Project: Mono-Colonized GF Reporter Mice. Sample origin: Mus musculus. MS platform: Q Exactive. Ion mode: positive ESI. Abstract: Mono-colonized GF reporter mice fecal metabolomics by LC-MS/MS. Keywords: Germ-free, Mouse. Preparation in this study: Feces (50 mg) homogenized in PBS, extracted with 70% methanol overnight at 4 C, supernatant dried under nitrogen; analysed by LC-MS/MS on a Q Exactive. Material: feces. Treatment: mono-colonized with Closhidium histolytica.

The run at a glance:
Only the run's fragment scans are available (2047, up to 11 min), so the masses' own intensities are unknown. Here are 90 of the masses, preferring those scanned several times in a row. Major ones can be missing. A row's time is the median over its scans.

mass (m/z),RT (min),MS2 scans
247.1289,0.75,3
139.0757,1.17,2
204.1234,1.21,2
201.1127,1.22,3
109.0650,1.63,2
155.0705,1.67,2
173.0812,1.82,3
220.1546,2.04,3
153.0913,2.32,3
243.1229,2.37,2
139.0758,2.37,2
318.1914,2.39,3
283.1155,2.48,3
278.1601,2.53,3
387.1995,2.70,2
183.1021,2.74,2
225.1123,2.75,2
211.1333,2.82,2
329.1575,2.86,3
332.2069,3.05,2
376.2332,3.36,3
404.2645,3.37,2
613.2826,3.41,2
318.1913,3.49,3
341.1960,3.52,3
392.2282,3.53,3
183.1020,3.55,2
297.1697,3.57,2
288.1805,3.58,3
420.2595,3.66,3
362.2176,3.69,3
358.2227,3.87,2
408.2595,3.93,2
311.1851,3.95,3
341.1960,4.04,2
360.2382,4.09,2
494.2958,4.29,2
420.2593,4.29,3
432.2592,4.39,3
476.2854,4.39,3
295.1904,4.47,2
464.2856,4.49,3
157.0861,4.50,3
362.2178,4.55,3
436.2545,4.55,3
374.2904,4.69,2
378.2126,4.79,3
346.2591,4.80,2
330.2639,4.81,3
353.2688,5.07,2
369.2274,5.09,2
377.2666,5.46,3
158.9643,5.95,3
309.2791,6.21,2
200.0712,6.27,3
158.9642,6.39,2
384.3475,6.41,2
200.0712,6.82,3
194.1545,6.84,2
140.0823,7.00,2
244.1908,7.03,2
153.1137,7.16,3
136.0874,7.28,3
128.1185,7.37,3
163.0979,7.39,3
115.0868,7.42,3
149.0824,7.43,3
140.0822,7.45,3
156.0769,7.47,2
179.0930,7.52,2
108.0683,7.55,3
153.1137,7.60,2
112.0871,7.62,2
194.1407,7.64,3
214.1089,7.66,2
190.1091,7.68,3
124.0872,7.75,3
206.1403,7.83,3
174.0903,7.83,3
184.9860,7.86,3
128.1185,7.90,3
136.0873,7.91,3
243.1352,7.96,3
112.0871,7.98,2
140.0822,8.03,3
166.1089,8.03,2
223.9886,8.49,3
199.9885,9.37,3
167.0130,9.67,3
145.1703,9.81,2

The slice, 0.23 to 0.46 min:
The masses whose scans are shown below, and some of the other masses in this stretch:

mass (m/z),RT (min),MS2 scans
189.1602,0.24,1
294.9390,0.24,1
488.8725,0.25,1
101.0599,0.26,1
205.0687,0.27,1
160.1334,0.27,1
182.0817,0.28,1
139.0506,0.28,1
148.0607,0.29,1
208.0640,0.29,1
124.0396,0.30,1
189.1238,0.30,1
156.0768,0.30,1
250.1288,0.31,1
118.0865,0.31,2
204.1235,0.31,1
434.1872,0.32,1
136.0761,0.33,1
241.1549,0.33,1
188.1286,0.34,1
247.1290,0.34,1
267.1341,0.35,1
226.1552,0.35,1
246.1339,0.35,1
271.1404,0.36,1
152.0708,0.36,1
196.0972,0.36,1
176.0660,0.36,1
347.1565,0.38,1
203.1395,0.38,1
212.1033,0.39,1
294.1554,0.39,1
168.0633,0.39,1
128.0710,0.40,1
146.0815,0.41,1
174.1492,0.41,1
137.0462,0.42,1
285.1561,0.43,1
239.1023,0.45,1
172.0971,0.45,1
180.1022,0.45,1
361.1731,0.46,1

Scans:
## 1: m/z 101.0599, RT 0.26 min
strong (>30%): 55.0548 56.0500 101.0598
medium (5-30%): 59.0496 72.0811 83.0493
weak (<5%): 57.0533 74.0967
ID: Ion C5H9O2+, likely [M+H]+ of C5H8O2; structure open. Estimated probability 0.98.
Structure candidates for C5H8O2 [M+H]+, most likely first: 0.49 5-valerolactone, O=C1CCCCO1 | 0.05 4-pentenoic acid, C=CCCC(=O)O | 0.05 Gamma-Valerolactone, CC1CCC(=O)O1 | 0.03 Glutaraldehyde, O=CCCCC=O | 0.38 not listed
Peak formulas, by exact mass: 101.0598 = precursor | 83.0493 = C5H7O+ (loss of H2O) | 59.0496 = C3H7O+ (loss of C2H2O) | 55.0548 = C4H7+ (loss of CH2O2)

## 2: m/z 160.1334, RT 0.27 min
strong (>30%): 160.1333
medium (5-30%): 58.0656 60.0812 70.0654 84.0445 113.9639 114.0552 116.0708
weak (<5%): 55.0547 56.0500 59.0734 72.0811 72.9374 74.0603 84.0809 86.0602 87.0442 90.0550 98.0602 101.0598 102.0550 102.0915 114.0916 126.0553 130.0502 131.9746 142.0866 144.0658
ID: Composition C8H18NO2+; not identified further. Estimated probability 0.93.
Peak formulas, by exact mass: 160.1333 = precursor | 116.0708 = C5H10NO2+ (loss of C3H8) | 114.0916 = C6H12NO+ (loss of C2H6O) | 102.0915 = C5H12NO+ (loss of C3H6O) | 102.0550 = C4H8NO2+ (loss of C4H10) | 101.0598 = C5H9O2+ (loss of C3H9N) | 98.0602 = C5H8NO+ | 90.0550 = C3H8NO2+ (loss of C5H10) | 87.0442 = C4H7O2+ (loss of C4H11N) | 86.0602 = C4H8NO+ (loss of C4H10O) | 84.0809 = C5H10N+ (loss of C3H8O2) | 84.0445 = C4H6NO+ | 74.0603 = C3H8NO+ (loss of C5H10O) | 72.0811 = C4H10N+ (loss of C4H8O2) | 70.0654 = C4H8N+ (loss of C4H10O2) | 60.0812 = C3H10N+ | 58.0656 = C3H8N+ | 56.0500 = C3H6N+ | 55.0547 = C4H7+

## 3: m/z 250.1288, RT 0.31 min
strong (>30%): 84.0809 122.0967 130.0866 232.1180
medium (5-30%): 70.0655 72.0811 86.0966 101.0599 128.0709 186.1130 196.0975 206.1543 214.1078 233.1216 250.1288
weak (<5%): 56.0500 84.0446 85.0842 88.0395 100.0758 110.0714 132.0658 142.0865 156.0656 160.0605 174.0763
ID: Ion C10H20NO6+, likely [M+H]+ of C10H19NO6; structure open. Estimated probability 0.94.
Structure candidates for C10H19NO6 [M+H]+, most likely first: 0.23 Conagenin, CC(O)C(C)C(O)C(=O)NC(C)(CO)C(=O)O | 0.11 CC(C)C(NCC(=O)C(O)C(O)CO)C(=O)O | 0.66 not listed
Peak formulas, by exact mass: 250.1288 = precursor | 232.1180 = C10H18NO5+ (loss of H2O) | 214.1078 = C10H16NO4+ (loss of 2 H2O) | 196.0975 = C10H14NO3+ (loss of 3 H2O) | 186.1130 = C9H16NO3+ (loss of CH2O2 + H2O) | 142.0865 = C7H12NO2+ | 130.0866 = C6H12NO2+ | 128.0709 = C6H10NO2+ | 122.0967 = C8H12N+ | 101.0599 = C5H9O2+ | 100.0758 = C5H10NO+ | 88.0395 = C3H6NO2+ | 86.0966 = C5H12N+ | 84.0809 = C5H10N+ | 84.0446 = C4H6NO+ | 72.0811 = C4H10N+ | 70.0655 = C4H8N+

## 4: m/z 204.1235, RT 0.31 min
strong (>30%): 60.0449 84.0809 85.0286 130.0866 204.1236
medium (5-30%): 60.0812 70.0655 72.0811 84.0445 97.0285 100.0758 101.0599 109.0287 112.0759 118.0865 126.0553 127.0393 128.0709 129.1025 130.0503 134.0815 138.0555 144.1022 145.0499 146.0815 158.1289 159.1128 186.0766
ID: Formula only (level 4): ion C9H18NO4+; adduct uncertain.
Peak formulas, by exact mass: 204.1236 = precursor | 146.0815 = C6H12NO3+ (loss of C3H6O) | 145.0499 = C6H9O4+ (loss of C3H9N) | 144.1022 = C7H14NO2+ (loss of C2H4O2) | 138.0555 = C7H8NO2+ | 134.0815 = C5H12NO3+ (loss of C4H6O) | 130.0866 = C6H12NO2+ (loss of C3H6O2) | 130.0503 = C5H8NO3+ (loss of C4H10O) | 128.0709 = C6H10NO2+ (loss of C3H8O2) | 127.0393 = C6H7O3+ | 126.0553 = C6H8NO2+ | 118.0865 = C5H12NO2+ (loss of C4H6O2) | 112.0759 = C6H10NO+ (loss of C3H8O3) | 109.0287 = C6H5O2+ | 101.0599 = C5H9O2+ | 100.0758 = C5H10NO+ | 97.0285 = C5H5O2+ | 85.0286 = C4H5O2+ | 84.0809 = C5H10N+ | 84.0445 = C4H6NO+ | 72.0811 = C4H10N+ | 70.0655 = C4H8N+ | 60.0812 = C3H10N+ | 60.0449 = C2H6NO+

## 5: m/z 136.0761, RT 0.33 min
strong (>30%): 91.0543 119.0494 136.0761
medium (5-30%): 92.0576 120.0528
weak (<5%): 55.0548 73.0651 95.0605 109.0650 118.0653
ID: Composition C8H10NO+; not identified further. May be an in-source fragment. Estimated probability 1.00.
Peak formulas, by exact mass: 136.0761 = precursor | 119.0494 = C8H7O+ (loss of NH3) | 118.0653 = C8H8N+ (loss of H2O) | 91.0543 = C7H7+ (loss of CH3NO)

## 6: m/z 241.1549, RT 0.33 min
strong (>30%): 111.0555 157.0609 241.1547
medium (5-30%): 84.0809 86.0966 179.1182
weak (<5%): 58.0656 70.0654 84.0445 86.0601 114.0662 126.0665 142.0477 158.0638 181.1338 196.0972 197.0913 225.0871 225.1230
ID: Composition C12H21N2O3+; not identified further. Estimated probability 0.99.
Peak formulas, by exact mass: 241.1547 = precursor | 196.0972 = C10H14NO3+ (loss of C2H7N) | 179.1182 = C10H15N2O+ (loss of C2H6O2) | 157.0609 = C6H9N2O3+ (loss of C6H12) | 111.0555 = C5H7N2O+ | 86.0966 = C5H12N+ | 84.0809 = C5H10N+ | 84.0445 = C4H6NO+ | 70.0654 = C4H8N+ | 58.0656 = C3H8N+

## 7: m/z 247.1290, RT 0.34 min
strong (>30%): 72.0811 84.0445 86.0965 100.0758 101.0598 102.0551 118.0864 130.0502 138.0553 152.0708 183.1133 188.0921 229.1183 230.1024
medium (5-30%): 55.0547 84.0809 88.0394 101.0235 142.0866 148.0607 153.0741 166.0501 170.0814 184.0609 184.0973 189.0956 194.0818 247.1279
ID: Ion C10H19N2O5+, likely [M+H]+ of C10H18N2O5; structure open. Estimated probability 0.94. Likely class: Carboxylic acids and derivatives.
Structure candidates for C10H18N2O5 [M+H]+, most likely first: 0.16 2-(5-aminopentanoylamino)pentanedioic acid, NCCCCC(=O)NC(CCC(=O)O)C(=O)O | 0.08 gamma-glutamylvaline, CC(C)C(NC(=O)CCC(N)C(=O)O)C(=O)O | 0.76 not listed
Peak formulas, by exact mass: 247.1279 = precursor | 230.1024 = C10H16NO5+ (loss of NH3) | 229.1183 = C10H17N2O4+ (loss of H2O) | 194.0818 = C10H12NO3+ (loss of 2 H2O + NH3) | 188.0921 = C8H14NO4+ (loss of C2H5NO) | 184.0973 = C9H14NO3+ (loss of CH5NO2) | 184.0609 = C8H10NO4+ | 183.1133 = C9H15N2O2+ (loss of CH2O2 + H2O) | 170.0814 = C8H12NO3+ (loss of C2H7NO2) | 166.0501 = C8H8NO3+ | 152.0708 = C8H10NO2+ | 148.0607 = C5H10NO4+ (loss of C5H9NO) | 142.0866 = C7H12NO2+ | 138.0553 = C7H8NO2+ | 130.0502 = C5H8NO3+ | 118.0864 = C5H12NO2+ | 102.0551 = C4H8NO2+ | 101.0598 = C5H9O2+ | 101.0235 = C4H5O3+ | 100.0758 = C5H10NO+ | 88.0394 = C3H6NO2+ | 86.0965 = C5H12N+ | 84.0809 = C5H10N+ | 84.0445 = C4H6NO+ | 72.0811 = C4H10N+ | 55.0547 = C4H7+

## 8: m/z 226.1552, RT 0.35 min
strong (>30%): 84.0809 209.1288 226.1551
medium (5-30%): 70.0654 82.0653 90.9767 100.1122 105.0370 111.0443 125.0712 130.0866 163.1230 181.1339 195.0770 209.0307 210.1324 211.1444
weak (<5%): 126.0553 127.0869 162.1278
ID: Ion C11H20N3O2+, likely [M+H]+ of C11H19N3O2; structure open. Estimated probability 0.78.
Structure candidates for C11H19N3O2 [M+H]+, most likely first: 0.33 NCCCCC1NC(=O)C2CCCN2C1=O | 0.67 not listed
Peak formulas, by exact mass: 226.1551 = precursor | 209.1288 = C11H17N2O2+ (loss of NH3) | 181.1339 = C10H17N2O+ (loss of CH3NO) | 163.1230 = C10H15N2+ (loss of CH5NO2) | 130.0866 = C6H12NO2+ (loss of C5H8N2) | 125.0712 = C6H9N2O+ | 111.0443 = C6H7O2+ | 100.1122 = C6H14N+ | 84.0809 = C5H10N+ | 82.0653 = C5H8N+ | 70.0654 = C4H8N+

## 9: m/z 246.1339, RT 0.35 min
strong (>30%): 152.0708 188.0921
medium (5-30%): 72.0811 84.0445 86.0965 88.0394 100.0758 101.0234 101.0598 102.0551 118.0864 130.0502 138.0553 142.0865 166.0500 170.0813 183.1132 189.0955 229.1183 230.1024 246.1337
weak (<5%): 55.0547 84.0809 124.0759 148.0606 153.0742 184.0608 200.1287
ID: Ion C11H20NO5+, likely [M+H]+ of C11H19NO5; structure open. Estimated probability 0.98.
Peak formulas, by exact mass: 246.1337 = precursor | 230.1024 = C10H16NO5+ (loss of CH4) | 200.1287 = C10H18NO3+ (loss of CH2O2) | 188.0921 = C8H14NO4+ (loss of C3H6O) | 184.0608 = C8H10NO4+ | 170.0813 = C8H12NO3+ (loss of C3H8O2) | 166.0500 = C8H8NO3+ | 152.0708 = C8H10NO2+ | 148.0606 = C5H10NO4+ (loss of C6H10O) | 142.0865 = C7H12NO2+ | 130.0502 = C5H8NO3+ | 124.0759 = C7H10NO+ | 118.0864 = C5H12NO2+ | 102.0551 = C4H8NO2+ | 101.0598 = C5H9O2+ | 101.0234 = C4H5O3+ | 100.0758 = C5H10NO+ | 88.0394 = C3H6NO2+ | 86.0965 = C5H12N+ | 84.0445 = C4H6NO+ | 72.0811 = C4H10N+ | 55.0547 = C4H7+

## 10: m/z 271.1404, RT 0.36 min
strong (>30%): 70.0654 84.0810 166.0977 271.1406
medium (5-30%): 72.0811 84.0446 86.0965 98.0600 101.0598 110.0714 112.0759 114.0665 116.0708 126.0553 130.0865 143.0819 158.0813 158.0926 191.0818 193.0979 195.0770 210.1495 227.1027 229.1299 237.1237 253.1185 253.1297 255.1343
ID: Ion C11H19N4O4+, likely [M+H]+ of C11H18N4O4; structure open. Estimated probability 0.90. Likely class: Carboxylic acids and derivatives.
Structure candidates for C11H18N4O4 [M+H]+, most likely first: 0.53 CC(=O)NC(CCCNc1nc(O)c(C)[nH]1)C(=O)O | 0.47 not listed
Peak formulas, by exact mass: 271.1406 = precursor | 253.1297 = C11H17N4O3+ (loss of H2O) | 229.1299 = C9H17N4O3+ (loss of C2H2O) | 227.1027 = C10H15N2O4+ (loss of CH4N2) | 195.0770 = C9H11N2O3+ (loss of C2H8N2O) | 193.0979 = C10H13N2O2+ (loss of CH6N2O2) | 191.0818 = C10H11N2O2+ | 166.0977 = C8H12N3O+ | 158.0926 = C6H12N3O2+ | 158.0813 = C7H12NO3+ | 143.0819 = C6H11N2O2+ | 130.0865 = C6H12NO2+ | 126.0553 = C6H8NO2+ | 116.0708 = C5H10NO2+ | 114.0665 = C4H8N3O+ | 112.0759 = C6H10NO+ | 110.0714 = C5H8N3+ | 101.0598 = C5H9O2+ | 98.0600 = C5H8NO+ | 86.0965 = C5H12N+ | 84.0810 = C5H10N+ | 84.0446 = C4H6NO+ | 72.0811 = C4H10N+ | 70.0654 = C4H8N+

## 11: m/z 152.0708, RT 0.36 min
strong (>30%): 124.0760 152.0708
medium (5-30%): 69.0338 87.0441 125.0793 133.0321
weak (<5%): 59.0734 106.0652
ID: Composition C8H10NO2+; not identified further. Estimated probability 1.00. Likely class: Pyridines and derivatives.
Peak formulas, by exact mass: 152.0708 = precursor | 124.0760 = C7H10NO+ (loss of CO) | 106.0652 = C7H8N+ (loss of CH2O2) | 87.0441 = C4H7O2+ (loss of C4H3N) | 69.0338 = C4H5O+ (loss of C4H5NO)

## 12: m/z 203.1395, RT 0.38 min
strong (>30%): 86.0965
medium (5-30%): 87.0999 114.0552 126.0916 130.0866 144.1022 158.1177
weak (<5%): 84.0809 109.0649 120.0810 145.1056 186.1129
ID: Ion C9H19N2O3+, likely [M+H]+ of C9H18N2O3; structure open. Estimated probability 0.96. Likely class: Carboxylic acids and derivatives.
Structure candidates for C9H18N2O3 [M+H]+, most likely first: 0.22 Leu-ala, CC(C)CC(N)C(=O)NC(C)C(=O)O | 0.06 H-ile-ala-oh, CCC(C)C(N)C(=O)NC(C)C(=O)O | 0.72 not listed
Peak formulas, by exact mass: 158.1177 = C8H16NO2+ (loss of CH3NO) | 144.1022 = C7H14NO2+ (loss of C2H5NO) | 130.0866 = C6H12NO2+ (loss of C3H7NO) | 126.0916 = C7H12NO+ (loss of C2H7NO2) | 114.0552 = C5H8NO2+ (loss of C4H11NO) | 86.0965 = C5H12N+ | 84.0809 = C5H10N+

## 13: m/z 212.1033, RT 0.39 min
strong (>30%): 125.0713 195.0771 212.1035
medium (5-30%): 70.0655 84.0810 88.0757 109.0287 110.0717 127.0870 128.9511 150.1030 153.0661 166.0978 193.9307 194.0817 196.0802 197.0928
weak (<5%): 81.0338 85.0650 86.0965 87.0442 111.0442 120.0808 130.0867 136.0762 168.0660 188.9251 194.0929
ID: Composition C9H14N3O3+; not identified further. Estimated probability 1.00.
Peak formulas, by exact mass: 212.1035 = precursor | 195.0771 = C9H11N2O3+ (loss of NH3) | 166.0978 = C8H12N3O+ (loss of CH2O2) | 153.0661 = C7H9N2O2+ (loss of C2H5NO) | 150.1030 = C8H12N3+ (loss of CH2O3) | 136.0762 = C8H10NO+ (loss of CH4N2O2) | 127.0870 = C6H11N2O+ (loss of C3H3NO2) | 125.0713 = C6H9N2O+ (loss of C3H5NO2) | 110.0717 = C5H8N3+ | 109.0287 = C6H5O2+ | 88.0757 = C4H10NO+ | 86.0965 = C5H12N+ | 84.0810 = C5H10N+ | 81.0338 = C5H5O+ | 70.0655 = C4H8N+

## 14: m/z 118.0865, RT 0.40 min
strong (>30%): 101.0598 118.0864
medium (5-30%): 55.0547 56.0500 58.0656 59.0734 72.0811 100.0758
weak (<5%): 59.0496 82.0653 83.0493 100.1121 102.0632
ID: Elutes with scan 1, and the two masses fit one molecule, C5H8O2, as [M+H]+ there and [M+NH4]+ here. So this ion is probably C5H12NO2+.
Peak formulas, by exact mass: 118.0864 = precursor | 101.0598 = C5H9O2+ (loss of NH3) | 100.0758 = C5H10NO+ (loss of H2O) | 83.0493 = C5H7O+ (loss of H2O + NH3) | 82.0653 = C5H8N+ (loss of 2 H2O) | 72.0811 = C4H10N+ (loss of CH2O2) | 59.0496 = C3H7O+ (loss of C2H5NO) | 58.0656 = C3H8N+ (loss of C2H4O2) | 56.0500 = C3H6N+ (loss of C2H6O2) | 55.0547 = C4H7+ (loss of CH5NO2)

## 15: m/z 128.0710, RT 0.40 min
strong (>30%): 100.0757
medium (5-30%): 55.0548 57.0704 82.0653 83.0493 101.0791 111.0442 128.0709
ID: Composition C6H10NO2+; not identified further. Estimated probability 0.98.
Peak formulas, by exact mass: 128.0709 = precursor | 111.0442 = C6H7O2+ (loss of NH3) | 100.0757 = C5H10NO+ (loss of CO) | 83.0493 = C5H7O+ (loss of CH3NO) | 82.0653 = C5H8N+ (loss of CH2O2) | 57.0704 = C4H9+ (loss of C2HNO2) | 55.0548 = C4H7+ (loss of C2H3NO2)

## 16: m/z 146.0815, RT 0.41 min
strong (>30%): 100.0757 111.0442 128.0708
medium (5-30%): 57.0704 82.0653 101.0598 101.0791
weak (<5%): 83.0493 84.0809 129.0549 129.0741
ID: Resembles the [M+H]+ spectrum of adipic acid (O=C(O)CCCCC(=O)O, m/z 147.0652); the precursor differs by +HN -O. So [M+H]+ of C6H11NO3. Reads as O replaced by NH (such as acid to amide). The link is tentative.
Peak formulas, by exact mass: 129.0549 = C6H9O3+ (loss of NH3) | 128.0708 = C6H10NO2+ (loss of H2O) | 111.0442 = C6H7O2+ (loss of H2O + NH3) | 101.0598 = C5H9O2+ (loss of CH3NO) | 100.0757 = C5H10NO+ (loss of CH2O2) | 83.0493 = C5H7O+ (loss of CH5NO2) | 82.0653 = C5H8N+ (loss of CH2O2 + H2O)

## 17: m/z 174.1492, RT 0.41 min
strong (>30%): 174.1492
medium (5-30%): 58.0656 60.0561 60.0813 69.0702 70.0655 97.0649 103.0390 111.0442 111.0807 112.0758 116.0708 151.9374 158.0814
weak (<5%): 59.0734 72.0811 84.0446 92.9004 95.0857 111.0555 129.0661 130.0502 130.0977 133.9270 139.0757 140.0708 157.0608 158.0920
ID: Composition C9H20NO2+; not identified further. Estimated probability 0.91.
Peak formulas, by exact mass: 174.1492 = precursor | 116.0708 = C5H10NO2+ (loss of C4H10) | 112.0758 = C6H10NO+ | 111.0807 = C7H11O+ | 97.0649 = C6H9O+ | 95.0857 = C7H11+ | 84.0446 = C4H6NO+ | 72.0811 = C4H10N+ | 70.0655 = C4H8N+ | 69.0702 = C5H9+ | 60.0813 = C3H10N+ | 58.0656 = C3H8N+

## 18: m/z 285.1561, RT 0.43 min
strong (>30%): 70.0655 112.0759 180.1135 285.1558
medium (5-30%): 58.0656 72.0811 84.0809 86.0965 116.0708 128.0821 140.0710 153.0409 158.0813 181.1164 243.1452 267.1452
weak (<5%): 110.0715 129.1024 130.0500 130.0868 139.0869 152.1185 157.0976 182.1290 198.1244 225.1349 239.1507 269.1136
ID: Ion C12H21N4O4+, likely [M+H]+ of C12H20N4O4; structure open. Estimated probability 0.83. Likely class: Carboxylic acids and derivatives.
Peak formulas, by exact mass: 285.1558 = precursor | 267.1452 = C12H19N4O3+ (loss of H2O) | 243.1452 = C10H19N4O3+ (loss of C2H2O) | 239.1507 = C11H19N4O2+ (loss of CH2O2) | 225.1349 = C10H17N4O2+ (loss of C2H4O2) | 198.1244 = C9H16N3O2+ (loss of C3H5NO2) | 182.1290 = C9H16N3O+ | 180.1135 = C9H14N3O+ | 158.0813 = C7H12NO3+ | 157.0976 = C7H13N2O2+ | 153.0409 = C5H5N4O2+ | 152.1185 = C8H14N3+ | 140.0710 = C7H10NO2+ | 139.0869 = C7H11N2O+ | 130.0500 = C5H8NO3+ | 129.1024 = C6H13N2O+ | 128.0821 = C5H10N3O+ | 116.0708 = C5H10NO2+ | 112.0759 = C6H10NO+ | 86.0965 = C5H12N+ | 84.0809 = C5H10N+ | 72.0811 = C4H10N+ | 70.0655 = C4H8N+ | 58.0656 = C3H8N+

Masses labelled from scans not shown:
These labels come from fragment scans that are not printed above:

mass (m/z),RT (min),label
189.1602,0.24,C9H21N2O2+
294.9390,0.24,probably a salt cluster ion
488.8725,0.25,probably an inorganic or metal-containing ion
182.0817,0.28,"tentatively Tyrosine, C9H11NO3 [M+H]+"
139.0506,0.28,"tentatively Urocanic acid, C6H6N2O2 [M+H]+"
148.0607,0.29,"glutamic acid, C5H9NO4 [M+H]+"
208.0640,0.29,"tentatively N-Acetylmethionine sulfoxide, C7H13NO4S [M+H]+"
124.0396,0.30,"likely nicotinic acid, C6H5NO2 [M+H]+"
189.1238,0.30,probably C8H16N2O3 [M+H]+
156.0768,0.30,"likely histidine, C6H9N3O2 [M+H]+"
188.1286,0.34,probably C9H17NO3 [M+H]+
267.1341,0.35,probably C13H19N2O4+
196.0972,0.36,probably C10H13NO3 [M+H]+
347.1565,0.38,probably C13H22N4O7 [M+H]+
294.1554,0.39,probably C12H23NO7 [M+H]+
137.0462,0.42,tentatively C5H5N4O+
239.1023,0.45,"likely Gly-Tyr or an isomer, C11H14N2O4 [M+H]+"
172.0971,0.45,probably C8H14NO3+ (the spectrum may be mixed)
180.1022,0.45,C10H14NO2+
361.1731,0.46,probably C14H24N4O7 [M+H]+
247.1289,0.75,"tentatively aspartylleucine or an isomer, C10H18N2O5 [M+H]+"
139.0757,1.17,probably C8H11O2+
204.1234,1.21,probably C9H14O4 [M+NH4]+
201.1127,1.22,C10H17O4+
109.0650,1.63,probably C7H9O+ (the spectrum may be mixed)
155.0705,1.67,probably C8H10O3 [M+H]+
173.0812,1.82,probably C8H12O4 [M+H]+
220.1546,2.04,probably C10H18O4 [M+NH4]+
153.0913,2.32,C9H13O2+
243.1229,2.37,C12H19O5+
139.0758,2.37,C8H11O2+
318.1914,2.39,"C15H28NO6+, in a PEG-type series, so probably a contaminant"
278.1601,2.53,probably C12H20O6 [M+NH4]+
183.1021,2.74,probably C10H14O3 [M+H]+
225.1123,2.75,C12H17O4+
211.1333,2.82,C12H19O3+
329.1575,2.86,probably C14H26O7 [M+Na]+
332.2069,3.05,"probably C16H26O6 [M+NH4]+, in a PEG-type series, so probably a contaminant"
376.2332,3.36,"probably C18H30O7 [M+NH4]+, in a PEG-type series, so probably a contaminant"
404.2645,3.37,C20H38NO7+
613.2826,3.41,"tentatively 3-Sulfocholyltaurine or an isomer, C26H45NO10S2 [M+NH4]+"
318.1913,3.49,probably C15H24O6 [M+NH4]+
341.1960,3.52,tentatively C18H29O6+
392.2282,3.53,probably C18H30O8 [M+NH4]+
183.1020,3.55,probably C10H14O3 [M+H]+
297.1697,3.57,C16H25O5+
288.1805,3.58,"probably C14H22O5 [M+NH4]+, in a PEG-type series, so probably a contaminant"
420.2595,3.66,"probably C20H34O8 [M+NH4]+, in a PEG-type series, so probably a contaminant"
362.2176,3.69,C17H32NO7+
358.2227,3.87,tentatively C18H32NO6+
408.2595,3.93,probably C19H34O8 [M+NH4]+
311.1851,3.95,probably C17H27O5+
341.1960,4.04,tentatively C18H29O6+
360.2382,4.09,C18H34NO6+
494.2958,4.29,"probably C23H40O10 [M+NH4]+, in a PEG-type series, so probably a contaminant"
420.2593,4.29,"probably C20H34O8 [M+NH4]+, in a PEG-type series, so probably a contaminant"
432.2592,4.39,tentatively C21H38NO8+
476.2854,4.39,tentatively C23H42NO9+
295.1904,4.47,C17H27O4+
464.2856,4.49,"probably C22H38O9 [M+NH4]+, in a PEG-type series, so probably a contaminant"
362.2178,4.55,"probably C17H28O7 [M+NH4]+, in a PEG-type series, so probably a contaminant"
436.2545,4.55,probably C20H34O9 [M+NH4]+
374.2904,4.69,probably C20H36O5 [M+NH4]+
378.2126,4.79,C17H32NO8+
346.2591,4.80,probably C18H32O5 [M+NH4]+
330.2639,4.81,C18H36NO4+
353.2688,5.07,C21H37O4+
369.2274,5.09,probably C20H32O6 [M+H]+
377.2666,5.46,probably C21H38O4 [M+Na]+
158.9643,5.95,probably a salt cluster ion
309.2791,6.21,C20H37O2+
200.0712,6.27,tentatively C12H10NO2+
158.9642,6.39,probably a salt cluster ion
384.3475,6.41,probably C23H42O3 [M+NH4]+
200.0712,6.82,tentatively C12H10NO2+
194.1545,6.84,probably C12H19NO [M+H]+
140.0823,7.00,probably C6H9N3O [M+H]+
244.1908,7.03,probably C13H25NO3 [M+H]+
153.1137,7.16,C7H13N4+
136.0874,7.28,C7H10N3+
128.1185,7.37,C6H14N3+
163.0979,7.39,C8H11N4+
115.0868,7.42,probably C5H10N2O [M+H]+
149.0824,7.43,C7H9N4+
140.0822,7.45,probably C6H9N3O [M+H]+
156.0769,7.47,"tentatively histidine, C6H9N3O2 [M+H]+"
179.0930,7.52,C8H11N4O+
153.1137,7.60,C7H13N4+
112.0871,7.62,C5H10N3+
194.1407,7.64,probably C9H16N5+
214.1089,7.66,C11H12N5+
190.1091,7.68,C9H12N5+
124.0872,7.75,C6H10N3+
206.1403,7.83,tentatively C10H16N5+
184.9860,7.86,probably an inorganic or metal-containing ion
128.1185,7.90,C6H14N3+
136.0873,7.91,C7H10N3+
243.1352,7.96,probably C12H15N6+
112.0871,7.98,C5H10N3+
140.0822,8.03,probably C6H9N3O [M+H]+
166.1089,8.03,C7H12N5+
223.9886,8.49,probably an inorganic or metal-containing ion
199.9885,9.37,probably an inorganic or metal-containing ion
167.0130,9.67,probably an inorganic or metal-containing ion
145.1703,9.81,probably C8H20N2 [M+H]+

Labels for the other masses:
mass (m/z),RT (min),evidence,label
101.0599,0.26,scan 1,probably C5H8O2 [M+H]+
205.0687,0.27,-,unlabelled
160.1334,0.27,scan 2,C8H18NO2+
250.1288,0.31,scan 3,probably C10H19NO6 [M+H]+
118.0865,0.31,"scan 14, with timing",probably [M+NH4]+ of the molecule that gives 101.0599 (C5H8O2)
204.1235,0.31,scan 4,C9H18NO4+
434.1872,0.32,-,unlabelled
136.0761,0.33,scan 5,C8H10NO+
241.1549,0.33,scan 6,C12H21N2O3+
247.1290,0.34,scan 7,probably C10H18N2O5 [M+H]+
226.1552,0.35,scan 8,probably C11H19N3O2 [M+H]+
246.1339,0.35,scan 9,probably C11H19NO5 [M+H]+
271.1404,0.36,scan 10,probably C11H18N4O4 [M+H]+
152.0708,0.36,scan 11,C8H10NO2+
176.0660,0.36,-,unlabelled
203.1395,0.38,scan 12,probably C9H18N2O3 [M+H]+
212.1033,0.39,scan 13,C9H14N3O3+
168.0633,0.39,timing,probably [M+Na]+ of the molecule that gives 146.0815 (C6H11NO3)
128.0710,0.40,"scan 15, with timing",probably [M+H-H2O]+ of the molecule that gives 146.0815 (C6H11NO3)
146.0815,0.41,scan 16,probably C6H11NO3 [M+H]+
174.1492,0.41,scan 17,C9H20NO2+
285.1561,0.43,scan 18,probably C12H20N4O4 [M+H]+
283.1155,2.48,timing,probably [M+Na]+ of the molecule that gives 278.1601 (C12H20O6)
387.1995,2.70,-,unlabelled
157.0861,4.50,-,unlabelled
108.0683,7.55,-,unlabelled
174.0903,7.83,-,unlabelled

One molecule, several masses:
- At 0.26 min, 2 masses probably come from one molecule, C5H8O2: 101.0599 [M+H]+ and 118.0865 [M+NH4]+.
- At 0.41 min, 3 masses probably come from one molecule, C6H11NO3: 146.0815 [M+H]+, 168.0633 [M+Na]+ and 128.0710 [M+H-H2O]+.
- At 2.53 min, 2 masses probably come from one molecule, C12H20O6: 278.1601 [M+NH4]+ and 283.1155 [M+Na]+.